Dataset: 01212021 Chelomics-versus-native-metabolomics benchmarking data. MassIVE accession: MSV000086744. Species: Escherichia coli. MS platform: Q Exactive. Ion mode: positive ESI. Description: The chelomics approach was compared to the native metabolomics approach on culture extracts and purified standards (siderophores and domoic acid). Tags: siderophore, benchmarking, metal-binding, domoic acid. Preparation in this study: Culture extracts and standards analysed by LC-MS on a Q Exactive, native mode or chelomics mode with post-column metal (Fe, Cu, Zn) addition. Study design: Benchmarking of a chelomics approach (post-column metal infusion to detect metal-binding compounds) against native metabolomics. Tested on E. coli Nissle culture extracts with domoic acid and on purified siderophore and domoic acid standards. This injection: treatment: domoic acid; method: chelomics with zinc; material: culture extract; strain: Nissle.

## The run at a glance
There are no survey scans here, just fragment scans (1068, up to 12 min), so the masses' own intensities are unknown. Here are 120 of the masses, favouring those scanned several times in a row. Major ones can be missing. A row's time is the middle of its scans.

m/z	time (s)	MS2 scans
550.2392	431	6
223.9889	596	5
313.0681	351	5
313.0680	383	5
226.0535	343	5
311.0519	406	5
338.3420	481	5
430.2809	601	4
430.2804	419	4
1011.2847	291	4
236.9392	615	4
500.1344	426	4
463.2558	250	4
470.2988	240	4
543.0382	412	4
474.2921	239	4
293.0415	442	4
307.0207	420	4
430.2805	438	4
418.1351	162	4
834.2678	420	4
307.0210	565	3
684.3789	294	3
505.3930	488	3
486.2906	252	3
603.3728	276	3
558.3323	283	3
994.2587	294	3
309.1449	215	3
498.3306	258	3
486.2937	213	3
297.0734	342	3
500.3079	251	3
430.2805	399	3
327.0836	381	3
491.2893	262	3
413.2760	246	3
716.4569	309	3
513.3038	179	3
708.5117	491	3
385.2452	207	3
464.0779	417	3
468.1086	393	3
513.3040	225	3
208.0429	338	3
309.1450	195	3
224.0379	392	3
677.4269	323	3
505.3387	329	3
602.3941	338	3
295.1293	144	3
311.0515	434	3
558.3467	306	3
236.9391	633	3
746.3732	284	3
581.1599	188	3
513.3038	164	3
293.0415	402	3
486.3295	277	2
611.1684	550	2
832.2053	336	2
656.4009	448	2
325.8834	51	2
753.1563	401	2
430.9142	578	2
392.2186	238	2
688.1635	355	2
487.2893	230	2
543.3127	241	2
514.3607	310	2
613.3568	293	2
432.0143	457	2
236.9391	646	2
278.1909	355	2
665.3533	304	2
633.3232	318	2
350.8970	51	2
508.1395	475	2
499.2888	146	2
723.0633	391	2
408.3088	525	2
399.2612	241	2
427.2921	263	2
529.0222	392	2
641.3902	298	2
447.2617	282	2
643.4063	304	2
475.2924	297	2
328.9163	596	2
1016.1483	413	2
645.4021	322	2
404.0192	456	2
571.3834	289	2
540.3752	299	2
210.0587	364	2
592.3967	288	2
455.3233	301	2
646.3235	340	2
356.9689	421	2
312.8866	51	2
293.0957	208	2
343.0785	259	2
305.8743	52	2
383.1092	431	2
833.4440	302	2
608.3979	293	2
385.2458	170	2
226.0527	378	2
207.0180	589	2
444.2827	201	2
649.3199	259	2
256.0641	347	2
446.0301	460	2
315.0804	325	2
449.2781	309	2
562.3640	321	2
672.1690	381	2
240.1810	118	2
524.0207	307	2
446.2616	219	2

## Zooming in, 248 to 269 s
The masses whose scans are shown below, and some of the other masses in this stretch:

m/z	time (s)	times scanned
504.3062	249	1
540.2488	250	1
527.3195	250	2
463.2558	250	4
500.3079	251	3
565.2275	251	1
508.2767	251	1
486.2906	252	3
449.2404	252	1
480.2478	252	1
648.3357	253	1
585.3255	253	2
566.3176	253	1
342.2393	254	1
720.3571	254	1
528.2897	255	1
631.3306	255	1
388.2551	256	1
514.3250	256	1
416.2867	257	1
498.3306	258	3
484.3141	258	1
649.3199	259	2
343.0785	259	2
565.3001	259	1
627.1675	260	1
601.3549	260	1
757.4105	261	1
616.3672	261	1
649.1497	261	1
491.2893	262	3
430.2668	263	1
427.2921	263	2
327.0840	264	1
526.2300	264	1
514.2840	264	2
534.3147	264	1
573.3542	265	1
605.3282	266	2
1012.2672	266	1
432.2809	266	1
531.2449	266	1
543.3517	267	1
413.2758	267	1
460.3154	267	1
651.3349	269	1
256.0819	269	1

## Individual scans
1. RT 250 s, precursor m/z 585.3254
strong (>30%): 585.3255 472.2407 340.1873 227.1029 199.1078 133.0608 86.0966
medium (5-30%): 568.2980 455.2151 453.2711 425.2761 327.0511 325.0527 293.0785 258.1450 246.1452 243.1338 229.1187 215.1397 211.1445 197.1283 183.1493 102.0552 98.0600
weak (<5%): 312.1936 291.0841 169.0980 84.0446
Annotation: Likely formula C26H44N6O9 ([M+H]+, ion C26H45N6O9+).
Peaks: 585.3255: C26H45N6O9+ (precursor); 568.2980: C26H42N5O9+; 472.2407: C20H34N5O8+; 455.2151: C20H31N4O8+; 453.2711: C22H37N4O6+; 340.1873: C16H26N3O5+; 293.0785: C14H9N6O2+; 291.0841: C11H11N6O4+; 258.1450: C11H20N3O4+; 246.1452: C10H20N3O4+; 243.1338: C11H19N2O4+; 229.1187: C10H17N2O4+; 227.1029: C10H15N2O4+; 215.1397: C10H19N2O3+; 211.1445: C11H19N2O2+; 199.1078: C9H15N2O3+; 197.1283: C10H17N2O2+; 183.1493: C10H19N2O+; 133.0608: C4H9N2O3+; 102.0552: C4H8NO2+; 98.0600: C5H8NO+; 86.0966: C5H12N+
Structure candidates for C26H44N6O9 [M+H]+, most likely first: CCC(C)C(N)C(=O)N1CCCC1C(=O)NC(CCC(=O)O)C(=O)NC(C(=O)NC(CC(N)=O)C(=O)O)C(C)CC (in silico) 11%; CCC(C)C(N)C(=O)N1CCCC1C(=O)NC(CCC(=O)O)C(=O)NC(CC(C)C)C(=O)NC(CC(N)=O)C(=O)O (in silico) 4%; none of these 85%

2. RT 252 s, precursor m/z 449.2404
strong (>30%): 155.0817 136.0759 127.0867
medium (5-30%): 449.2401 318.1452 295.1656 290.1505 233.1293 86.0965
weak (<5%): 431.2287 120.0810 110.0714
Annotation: Likely formula C22H32N4O6 ([M+H]+, ion C22H33N4O6+). Class: Polypeptides.
Peaks: 449.2401: C22H33N4O6+ (precursor); 431.2287: C22H31N4O5+; 318.1452: C16H20N3O4+; 295.1656: C15H23N2O4+; 290.1505: C15H20N3O3+; 233.1293: C13H17N2O2+; 155.0817: C7H11N2O2+; 136.0759: C8H10NO+; 127.0867: C6H11N2O+; 86.0965: C5H12N+
Structure candidates for C22H32N4O6 [M+H]+, most likely first: CCC(C)C(NC(=O)C(Cc1ccc(O)cc1)NC(=O)C1CCCN1C(=O)CN)C(=O)O (in silico) 9%; CC(C)CC(NC(=O)C(Cc1ccc(O)cc1)NC(=O)C1CCCN1C(=O)CN)C(=O)O (in silico) 6%; none of these 85%

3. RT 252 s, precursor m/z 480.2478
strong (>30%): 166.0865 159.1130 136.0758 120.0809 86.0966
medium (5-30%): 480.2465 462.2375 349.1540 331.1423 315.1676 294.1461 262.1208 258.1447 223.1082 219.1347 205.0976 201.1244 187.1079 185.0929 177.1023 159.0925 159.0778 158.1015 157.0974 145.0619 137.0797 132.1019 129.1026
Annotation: By mass alone: 159.1130 C7H15N2O2+, 159.0925 C10H11N2+, 157.0974 C7H13N2O2+, 136.0758 C8H10NO+, 132.1019 C6H14NO2+, 129.1026 C6H13N2O+, 120.0809 C8H10N+, 86.0966 C5H12N+. Tentative formulas, best first: C25H35N3NaO5+ 0.18. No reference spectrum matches.

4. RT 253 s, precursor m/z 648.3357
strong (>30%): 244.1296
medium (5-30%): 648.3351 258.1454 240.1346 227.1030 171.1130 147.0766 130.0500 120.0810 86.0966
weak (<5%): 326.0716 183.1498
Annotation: Ion formula C30H46N7O9+; adduct and structure open. Class: Polypeptides.
Peaks: 648.3351: C30H46N7O9+ (precursor); 244.1296: C10H18N3O4+; 240.1346: C11H18N3O3+; 227.1030: C10H15N2O4+; 171.1130: C8H15N2O2+; 147.0766: C5H11N2O3+; 130.0500: C5H8NO3+; 120.0810: C8H10N+; 86.0966: C5H12N+

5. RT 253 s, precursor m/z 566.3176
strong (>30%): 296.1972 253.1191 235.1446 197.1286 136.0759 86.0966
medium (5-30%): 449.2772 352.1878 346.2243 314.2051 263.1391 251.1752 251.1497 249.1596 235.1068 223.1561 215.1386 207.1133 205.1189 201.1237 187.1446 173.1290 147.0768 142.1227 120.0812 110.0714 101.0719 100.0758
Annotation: Likely formula C27H43N5O8 ([M+H]+, ion C27H44N5O8+). Class: Polypeptides.
Peaks: 449.2772: C23H37N4O5+; 352.1878: C17H26N3O5+; 314.2051: C10H28N5O6+; 296.1972: C15H26N3O3+; 263.1391: C14H19N2O3+; 253.1191: C12H17N2O4+; 251.1752: C14H23N2O2+; 249.1596: C14H21N2O2+; 235.1446: C13H19N2O2+; 223.1561: C11H19N4O+; 215.1386: C10H19N2O3+; 207.1133: C11H15N2O2+; 205.1189: C8H17N2O4+; 201.1237: C9H17N2O3+; 197.1286: C10H17N2O2+; 187.1446: C9H19N2O2+; 173.1290: C8H17N2O2+; 147.0768: C5H11N2O3+; 142.1227: C8H16NO+; 136.0759: C8H10NO+; 120.0812: C8H10N+; 110.0714: C5H8N3+; 101.0719: C4H9N2O+; 100.0758: C5H10NO+; 86.0966: C5H12N+

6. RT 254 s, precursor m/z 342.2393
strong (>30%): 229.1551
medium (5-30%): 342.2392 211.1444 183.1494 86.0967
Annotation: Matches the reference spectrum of diprotin A. Formula C17H31N3O4, ion [M+H]+, structure C(=O)(C(N)C(C)CC)N1CCCC1C(=O)NC(C(=O)O)C(C)CC. Regioisomers cannot be ruled out by MS2. Class: Carboxylic acids and derivatives.
Peaks: 342.2392: C17H32N3O4+ (precursor); 229.1551: C11H21N2O3+; 211.1444: C11H19N2O2+; 183.1494: C10H19N2O+; 86.0967: C5H12N+

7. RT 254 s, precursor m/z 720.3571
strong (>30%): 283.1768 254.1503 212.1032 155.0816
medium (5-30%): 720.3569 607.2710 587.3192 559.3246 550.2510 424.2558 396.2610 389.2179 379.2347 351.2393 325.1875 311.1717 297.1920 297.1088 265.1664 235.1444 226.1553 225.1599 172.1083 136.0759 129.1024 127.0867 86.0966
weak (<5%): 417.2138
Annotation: Likely formula C33H49N7O11 ([M+H]+, ion C33H50N7O11+). Class: Polypeptides.
Peaks: 720.3569: C33H50N7O11+ (precursor); 607.2710: C27H39N6O10+; 550.2510: C25H36N5O9+; 325.1875: C15H25N4O4+; 283.1768: C13H23N4O3+; 265.1664: C13H21N4O2+; 254.1503: C12H20N3O3+; 235.1444: C13H19N2O2+; 226.1553: C11H20N3O2+; 225.1599: C12H21N2O2+; 212.1032: C9H14N3O3+; 172.1083: C7H14N3O2+; 155.0816: C7H11N2O2+; 136.0759: C8H10NO+; 129.1024: C6H13N2O+; 127.0867: C6H11N2O+; 86.0966: C5H12N+

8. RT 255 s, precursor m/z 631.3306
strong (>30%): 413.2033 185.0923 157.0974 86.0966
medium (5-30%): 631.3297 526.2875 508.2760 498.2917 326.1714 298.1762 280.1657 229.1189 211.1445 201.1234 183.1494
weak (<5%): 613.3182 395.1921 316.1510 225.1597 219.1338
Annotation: Likely formula C27H46N6O11 ([M+H]+, ion C27H47N6O11+). Class: Polypeptides.
Peaks: 631.3297: C27H47N6O11+ (precursor); 526.2875: C24H40N5O8+; 326.1714: C15H24N3O5+; 298.1762: C14H24N3O4+; 280.1657: C14H22N3O3+; 211.1445: C11H19N2O2+; 201.1234: C9H17N2O3+; 185.0923: C8H13N2O3+; 183.1494: C10H19N2O+; 157.0974: C7H13N2O2+; 86.0966: C5H12N+

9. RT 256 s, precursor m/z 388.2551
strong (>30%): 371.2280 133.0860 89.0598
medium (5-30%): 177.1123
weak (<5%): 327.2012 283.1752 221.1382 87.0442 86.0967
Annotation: [M+NH4]+ of C16H34O9: Octaethylene glycol, OCCOCCOCCOCCOCCOCCOCCOCCO. Class: Organooxygen compounds.
Peaks: 371.2280: C16H35O9+; 177.1123: C8H17O4+ (piece *CCOCCOCCOCCO); 133.0860: C6H13O3+ (piece *CCOCCOCCO); 89.0598: C4H9O2+ (piece *CCOCCO)
Structure candidates for C16H34O9 [M+NH4]+, most likely first: Octaethylene glycol, OCCOCCOCCOCCOCCOCCOCCOCCO 91%; none of these 9%

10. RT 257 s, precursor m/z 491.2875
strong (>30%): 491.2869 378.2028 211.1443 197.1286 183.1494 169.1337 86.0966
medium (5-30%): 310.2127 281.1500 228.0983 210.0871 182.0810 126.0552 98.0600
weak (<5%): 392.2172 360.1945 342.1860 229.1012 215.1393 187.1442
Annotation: Likely formula C25H38N4O6 ([M+H]+, ion C25H39N4O6+). Class: Polypeptides.
Peaks: 491.2869: C25H39N4O6+ (precursor); 378.2028: C19H28N3O5+; 342.1860: C24H24NO+; 310.2127: C16H28N3O3+; 281.1500: C14H21N2O4+; 229.1012: C18H13+; 228.0983: C9H14N3O4+; 215.1393: C10H19N2O3+; 211.1443: C11H19N2O2+; 210.0871: C9H12N3O3+; 197.1286: C10H17N2O2+; 183.1494: C10H19N2O+; 182.0810: C9H12NO3+; 169.1337: C9H17N2O+; 126.0552: C6H8NO2+; 98.0600: C5H8NO+; 86.0966: C5H12N+
Structure candidates for C25H38N4O6 [M+H]+, most likely first: CC(C)CC(N)C(=O)N1CCCC1C(=O)NC(C(=O)NC(Cc1ccc(O)cc1)C(=O)O)C(C)C (in silico) 6%; CCC(C)C(N)C(=O)N1CCCC1C(=O)NC(C(=O)NC(Cc1ccc(O)cc1)C(=O)O)C(C)C (in silico) 6%; none of these 88%

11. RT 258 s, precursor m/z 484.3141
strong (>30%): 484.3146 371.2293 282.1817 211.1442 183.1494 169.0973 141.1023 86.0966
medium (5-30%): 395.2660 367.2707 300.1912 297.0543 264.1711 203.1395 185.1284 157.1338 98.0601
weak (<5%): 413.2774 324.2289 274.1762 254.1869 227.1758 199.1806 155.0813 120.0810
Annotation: Likely formula C23H41N5O6 ([M+H]+, ion C23H42N5O6+). Class: Polypeptides.
Peaks: 484.3146: C23H42N5O6+ (precursor); 395.2660: C20H35N4O4+; 371.2293: C17H31N4O5+; 367.2707: C19H35N4O3+; 300.1912: C14H26N3O4+; 282.1817: C14H24N3O3+; 264.1711: C14H22N3O2+; 254.1869: C13H24N3O2+; 211.1442: C11H19N2O2+; 203.1395: C9H19N2O3+; 199.1806: C11H23N2O+; 185.1284: C9H17N2O2+; 183.1494: C10H19N2O+; 169.0973: C8H13N2O2+; 157.1338: C8H17N2O+; 155.0813: C7H11N2O2+; 141.1023: C7H13N2O+; 120.0810: C8H10N+; 98.0601: C5H8NO+; 86.0966: C5H12N+
Structure candidates for C23H41N5O6 [M+H]+, most likely first: CCC(C)C(N)C(=O)N1CCCC1C(=O)NC(C)C(=O)NC(C(=O)NC(C)C(=O)O)C(C)CC (in silico) 9%; CCC(C)C(NC(=O)C(C)NC(=O)C1CCCN1C(=O)C(N)CC(C)C)C(=O)NC(C)C(=O)O (in silico) 3%; none of these 88%

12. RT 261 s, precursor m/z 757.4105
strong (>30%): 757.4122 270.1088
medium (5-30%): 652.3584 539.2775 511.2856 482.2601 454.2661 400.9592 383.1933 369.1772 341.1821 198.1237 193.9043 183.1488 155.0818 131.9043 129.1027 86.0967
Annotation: By mass alone: 155.0818 C7H11N2O2+, 129.1027 C6H13N2O+, 86.0967 C5H12N+. Formula: undetermined. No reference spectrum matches.

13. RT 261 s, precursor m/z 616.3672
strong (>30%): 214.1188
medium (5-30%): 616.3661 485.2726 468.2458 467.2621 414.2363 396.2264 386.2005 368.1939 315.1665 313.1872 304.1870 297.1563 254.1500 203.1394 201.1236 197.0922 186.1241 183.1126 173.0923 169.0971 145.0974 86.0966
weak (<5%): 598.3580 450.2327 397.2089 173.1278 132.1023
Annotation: Likely formula C27H49N7O9 ([M+H]+, ion C27H50N7O9+).
Peaks: 616.3661: C27H50N7O9+ (precursor); 598.3580: C27H48N7O8+; 485.2726: C21H37N6O7+; 468.2458: C21H34N5O7+; 467.2621: C21H35N6O6+; 414.2363: C18H32N5O6+; 397.2089: C18H29N4O6+; 386.2005: C11H28N7O8+; 368.1939: C16H26N5O5+; 304.1870: C13H26N3O5+; 297.1563: C13H21N4O4+; 254.1500: C12H20N3O3+; 214.1188: C9H16N3O3+; 203.1394: C9H19N2O3+; 201.1236: C9H17N2O3+; 197.0922: C9H13N2O3+; 186.1241: C8H16N3O2+; 183.1126: C9H15N2O2+; 173.1278: C8H17N2O2+; 173.0923: C7H13N2O3+; 169.0971: C8H13N2O2+; 145.0974: C6H13N2O2+; 132.1023: C6H14NO2+; 86.0966: C5H12N+

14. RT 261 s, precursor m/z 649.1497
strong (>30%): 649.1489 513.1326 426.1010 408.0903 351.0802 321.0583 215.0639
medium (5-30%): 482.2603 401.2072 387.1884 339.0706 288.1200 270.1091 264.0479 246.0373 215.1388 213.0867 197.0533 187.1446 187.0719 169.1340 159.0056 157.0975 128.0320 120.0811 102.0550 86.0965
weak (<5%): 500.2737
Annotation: Likely formula C26H30N2O16 ([M+Na]+, ion C26H30N2NaO16+).
Peaks: 649.1489: C26H30N2NaO16+ (precursor); 513.1326: C19H26N2NaO13+; 426.1010: C16H21NNaO11+; 408.0903: C16H19NNaO10+; 351.0802: C13H16N2NaO8+; 339.0706: C15H15O9+; 321.0583: C13H14NaO8+; 288.1200: C14H19NNaO4+; 270.1091: C13H18O6+•; 264.0479: C10H11NNaO6+; 246.0373: C10H9NNaO5+; 215.1388: C10H19N2O3+; 215.0639: C6H12N2NaO5+; 213.0867: C9H13N2O4+; 197.0533: C6H10N2NaO4+; 187.1446: C9H19N2O2+; 187.0719: C7H11N2O4+; 169.1340: C9H17N2O+; 159.0056: C7H4NaO3+; 157.0975: C7H13N2O2+; 128.0320: C3H7NNaO3+; 120.0811: C8H10N+; 102.0550: C4H8NO2+; 86.0965: C5H12N+
Structure candidates for C26H30N2O16 [M+Na]+, most likely first: O=C(NC(COC(=O)C(CO)NC(=O)c1cc(C2OC(CO)C(O)C(O)C2O)cc(O)c1O)C(=O)O)c1cccc(O)c1O 10%; O=C(NC(COC(=O)C(CO)NC(=O)c1cccc(O)c1O)C(=O)O)c1cc(C2OC(CO)C(O)C(O)C2O)cc(O)c1O 7%; none of these 83%

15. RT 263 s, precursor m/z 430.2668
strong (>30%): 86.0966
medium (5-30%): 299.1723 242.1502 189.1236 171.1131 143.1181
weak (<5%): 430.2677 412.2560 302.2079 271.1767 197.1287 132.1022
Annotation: Likely formula C19H35N5O6 ([M+H]+, ion C19H36N5O6+).
Peaks: 430.2677: C19H36N5O6+ (precursor); 412.2560: C19H34N5O5+; 302.2079: C14H28N3O4+; 299.1723: C13H23N4O4+; 242.1502: C11H20N3O3+; 189.1236: C8H17N2O3+; 171.1131: C8H15N2O2+; 143.1181: C7H15N2O+; 86.0966: C5H12N+

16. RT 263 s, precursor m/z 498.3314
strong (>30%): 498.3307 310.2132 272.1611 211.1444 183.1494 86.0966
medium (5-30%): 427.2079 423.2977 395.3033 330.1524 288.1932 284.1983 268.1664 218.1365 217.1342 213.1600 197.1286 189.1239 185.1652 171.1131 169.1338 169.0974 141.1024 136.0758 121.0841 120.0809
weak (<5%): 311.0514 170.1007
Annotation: Likely formula C24H43N5O6 ([M+H]+, ion C24H44N5O6+).
Peaks: 498.3307: C24H44N5O6+ (precursor); 423.2977: C22H39N4O4+; 310.2132: C16H28N3O3+; 272.1611: C12H22N3O4+; 268.1664: C13H22N3O3+; 217.1342: C13H17N2O+; 213.1600: C11H21N2O2+; 211.1444: C11H19N2O2+; 197.1286: C10H17N2O2+; 189.1239: C8H17N2O3+; 185.1652: C10H21N2O+; 183.1494: C10H19N2O+; 171.1131: C8H15N2O2+; 169.1338: C9H17N2O+; 169.0974: C8H13N2O2+; 141.1024: C7H13N2O+; 136.0758: C8H10NO+; 120.0809: C8H10N+; 86.0966: C5H12N+

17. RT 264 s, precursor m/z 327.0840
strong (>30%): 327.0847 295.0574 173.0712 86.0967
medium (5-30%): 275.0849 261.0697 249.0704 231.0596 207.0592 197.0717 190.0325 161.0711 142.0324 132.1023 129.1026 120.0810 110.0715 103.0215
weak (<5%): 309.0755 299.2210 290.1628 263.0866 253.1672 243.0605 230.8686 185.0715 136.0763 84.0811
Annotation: Likely formula C14H18N2O3S2 ([M+H]+, ion C14H19N2O3S2+).
Peaks: 327.0847: C14H19N2O3S2+ (precursor); 295.0574: C13H15N2O2S2+; 275.0849: C14H15N2O2S+; 261.0697: C13H13N2O2S+; 249.0704: C12H13N2O2S+; 231.0596: C12H11N2OS+; 207.0592: C10H11N2OS+; 197.0717: C12H9N2O+; 190.0325: C10H8NOS+; 173.0712: C10H9N2O+; 161.0711: C9H9N2O+; 142.0324: C6H8NOS+; 132.1023: C6H14NO2+; 129.1026: C6H13N2O+; 120.0810: C8H10N+; 103.0215: C4H7OS+; 86.0967: C5H12N+

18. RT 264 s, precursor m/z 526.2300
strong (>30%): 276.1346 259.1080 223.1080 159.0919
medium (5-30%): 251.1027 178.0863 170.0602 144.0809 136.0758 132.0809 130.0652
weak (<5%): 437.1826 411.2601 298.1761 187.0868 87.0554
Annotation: Likely formula C26H31N5O7 ([M+H]+, ion C26H32N5O7+). Class: Polypeptides.
Peaks: 298.1761: C14H24N3O4+; 276.1346: C14H18N3O3+; 259.1080: C14H15N2O3+; 251.1027: C12H15N2O4+; 223.1080: C11H15N2O3+; 178.0863: C10H12NO2+; 170.0602: C11H8NO+; 159.0919: C10H11N2+; 144.0809: C10H10N+; 136.0758: C8H10NO+; 132.0809: C9H10N+; 130.0652: C9H8N+
Structure candidates for C26H31N5O7 [M+H]+, most likely first: CC(NC(=O)C(Cc1c[nH]c2ccccc12)NC(=O)C(Cc1ccc(O)cc1)NC(=O)C(N)CO)C(=O)O (in silico) 21%; none of these 79%

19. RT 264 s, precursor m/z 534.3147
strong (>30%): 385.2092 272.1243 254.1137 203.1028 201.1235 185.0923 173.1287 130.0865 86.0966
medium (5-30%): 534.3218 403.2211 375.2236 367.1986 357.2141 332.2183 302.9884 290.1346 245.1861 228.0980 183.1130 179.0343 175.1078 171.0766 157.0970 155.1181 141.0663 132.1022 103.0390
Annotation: Likely formula C23H43N5O9 ([M+H]+, ion C23H44N5O9+).
Peaks: 385.2092: C17H29N4O6+; 375.2236: C16H31N4O6+; 357.2141: C16H29N4O5+; 332.2183: C15H30N3O5+; 290.1346: C11H20N3O6+; 272.1243: C11H18N3O5+; 254.1137: C11H16N3O4+; 245.1861: C12H25N2O3+; 228.0980: C9H14N3O4+; 203.1028: C8H15N2O4+; 201.1235: C9H17N2O3+; 185.0923: C8H13N2O3+; 183.1130: C9H15N2O2+; 179.0343: C9H7O4+; 175.1078: C7H15N2O3+; 173.1287: C8H17N2O2+; 171.0766: C7H11N2O3+; 157.0970: C7H13N2O2+; 155.1181: C8H15N2O+; 141.0663: C6H9N2O2+; 132.1022: C6H14NO2+; 130.0865: C6H12NO2+; 103.0390: C4H7O3+; 86.0966: C5H12N+

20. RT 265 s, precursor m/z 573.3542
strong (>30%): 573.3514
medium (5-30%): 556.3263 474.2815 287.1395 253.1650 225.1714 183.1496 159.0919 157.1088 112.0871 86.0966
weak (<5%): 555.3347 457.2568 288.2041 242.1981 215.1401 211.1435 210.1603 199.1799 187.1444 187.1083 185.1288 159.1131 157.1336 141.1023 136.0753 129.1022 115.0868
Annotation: Likely formula C28H44N8O5 ([M+H]+, ion C28H45N8O5+). Class: Polypeptides.
Peaks: 573.3514: C28H45N8O5+ (precursor); 556.3263: C28H42N7O5+; 474.2815: C23H36N7O4+; 457.2568: C23H33N6O4+; 288.2041: C12H26N5O3+; 287.1395: C16H19N2O3+; 253.1650: C10H19N7O+•; 242.1981: C11H24N5O+; 225.1714: C11H21N4O+; 215.1401: C10H19N2O3+; 211.1435: C11H19N2O2+; 210.1603: C11H20N3O+; 199.1799: C11H23N2O+; 187.1444: C9H19N2O2+; 187.1083: C8H15N2O3+; 185.1288: C9H17N2O2+; 183.1496: C10H19N2O+; 159.1131: C7H15N2O2+; 159.0919: C10H11N2+; 157.1336: C8H17N2O+; 157.1088: C6H13N4O+; 141.1023: C7H13N2O+; 136.0753: C8H10NO+; 129.1022: C6H13N2O+; 115.0868: C5H11N2O+; 112.0871: C5H10N3+; 86.0966: C5H12N+

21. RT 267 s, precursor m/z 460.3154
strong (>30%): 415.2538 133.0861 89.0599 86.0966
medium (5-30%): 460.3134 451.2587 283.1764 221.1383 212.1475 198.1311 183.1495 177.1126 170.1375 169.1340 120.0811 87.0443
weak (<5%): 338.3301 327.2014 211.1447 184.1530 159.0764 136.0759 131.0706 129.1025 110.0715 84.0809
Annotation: By mass alone: 169.1340 C9H17N2O+, 133.0861 C6H13O3+, 120.0811 C8H10N+, 89.0599 C4H9O2+, 87.0443 C4H7O2+, 86.0966 C5H12N+. Formula: undetermined. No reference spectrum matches.

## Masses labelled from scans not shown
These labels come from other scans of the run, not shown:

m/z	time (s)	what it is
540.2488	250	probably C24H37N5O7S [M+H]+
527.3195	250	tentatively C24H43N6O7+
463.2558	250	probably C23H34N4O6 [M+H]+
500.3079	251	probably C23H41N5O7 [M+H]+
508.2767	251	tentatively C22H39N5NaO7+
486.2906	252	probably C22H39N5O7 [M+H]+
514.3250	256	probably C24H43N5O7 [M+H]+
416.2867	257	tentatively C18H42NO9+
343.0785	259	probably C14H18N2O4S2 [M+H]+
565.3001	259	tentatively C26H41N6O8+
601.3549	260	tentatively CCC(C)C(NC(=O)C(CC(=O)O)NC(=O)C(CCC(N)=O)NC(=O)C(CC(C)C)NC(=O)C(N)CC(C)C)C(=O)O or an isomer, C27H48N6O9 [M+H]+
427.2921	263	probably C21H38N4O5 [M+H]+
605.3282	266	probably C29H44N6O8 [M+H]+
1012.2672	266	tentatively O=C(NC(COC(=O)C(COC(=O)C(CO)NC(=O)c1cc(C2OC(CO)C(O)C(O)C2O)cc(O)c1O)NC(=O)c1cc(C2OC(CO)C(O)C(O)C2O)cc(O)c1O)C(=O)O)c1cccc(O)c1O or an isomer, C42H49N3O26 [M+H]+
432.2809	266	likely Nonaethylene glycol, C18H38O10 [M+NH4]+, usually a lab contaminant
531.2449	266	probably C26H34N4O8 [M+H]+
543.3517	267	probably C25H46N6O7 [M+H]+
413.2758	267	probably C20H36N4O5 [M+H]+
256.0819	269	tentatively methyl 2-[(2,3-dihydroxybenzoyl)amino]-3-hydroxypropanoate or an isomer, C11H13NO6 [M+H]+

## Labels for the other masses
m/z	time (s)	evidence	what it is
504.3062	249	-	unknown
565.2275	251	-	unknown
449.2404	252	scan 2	probably C22H32N4O6 [M+H]+
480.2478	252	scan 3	unknown
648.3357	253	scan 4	C30H46N7O9+
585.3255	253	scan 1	probably C26H44N6O9 [M+H]+
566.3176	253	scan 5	probably C27H43N5O8 [M+H]+
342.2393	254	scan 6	putatively diprotin A or an isomer, C17H31N3O4 [M+H]+
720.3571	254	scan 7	probably C33H49N7O11 [M+H]+
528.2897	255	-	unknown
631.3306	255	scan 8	probably C27H46N6O11 [M+H]+
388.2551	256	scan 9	Octaethylene glycol, C16H34O9 [M+NH4]+, usually a lab contaminant
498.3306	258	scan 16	probably C24H43N5O6 [M+H]+
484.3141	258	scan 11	probably C23H41N5O6 [M+H]+
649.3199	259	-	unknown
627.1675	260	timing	probably [M+H]+ of the molecule that gives 649.1497 (C26H30N2O16)
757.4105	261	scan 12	unknown
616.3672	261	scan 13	probably C27H49N7O9 [M+H]+
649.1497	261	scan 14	probably C26H30N2O16 [M+Na]+
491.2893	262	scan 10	probably C25H38N4O6 [M+H]+
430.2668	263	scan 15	probably C19H35N5O6 [M+H]+
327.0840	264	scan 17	probably C14H18N2O3S2 [M+H]+
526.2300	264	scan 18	probably C26H31N5O7 [M+H]+
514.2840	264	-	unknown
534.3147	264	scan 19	probably C23H43N5O9 [M+H]+
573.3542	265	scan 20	probably C28H44N8O5 [M+H]+
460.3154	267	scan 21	unknown
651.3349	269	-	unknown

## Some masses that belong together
- At 261 s, 2 masses probably come from one molecule, C26H30N2O16: 649.1497 [M+Na]+ and 627.1675 [M+H]+.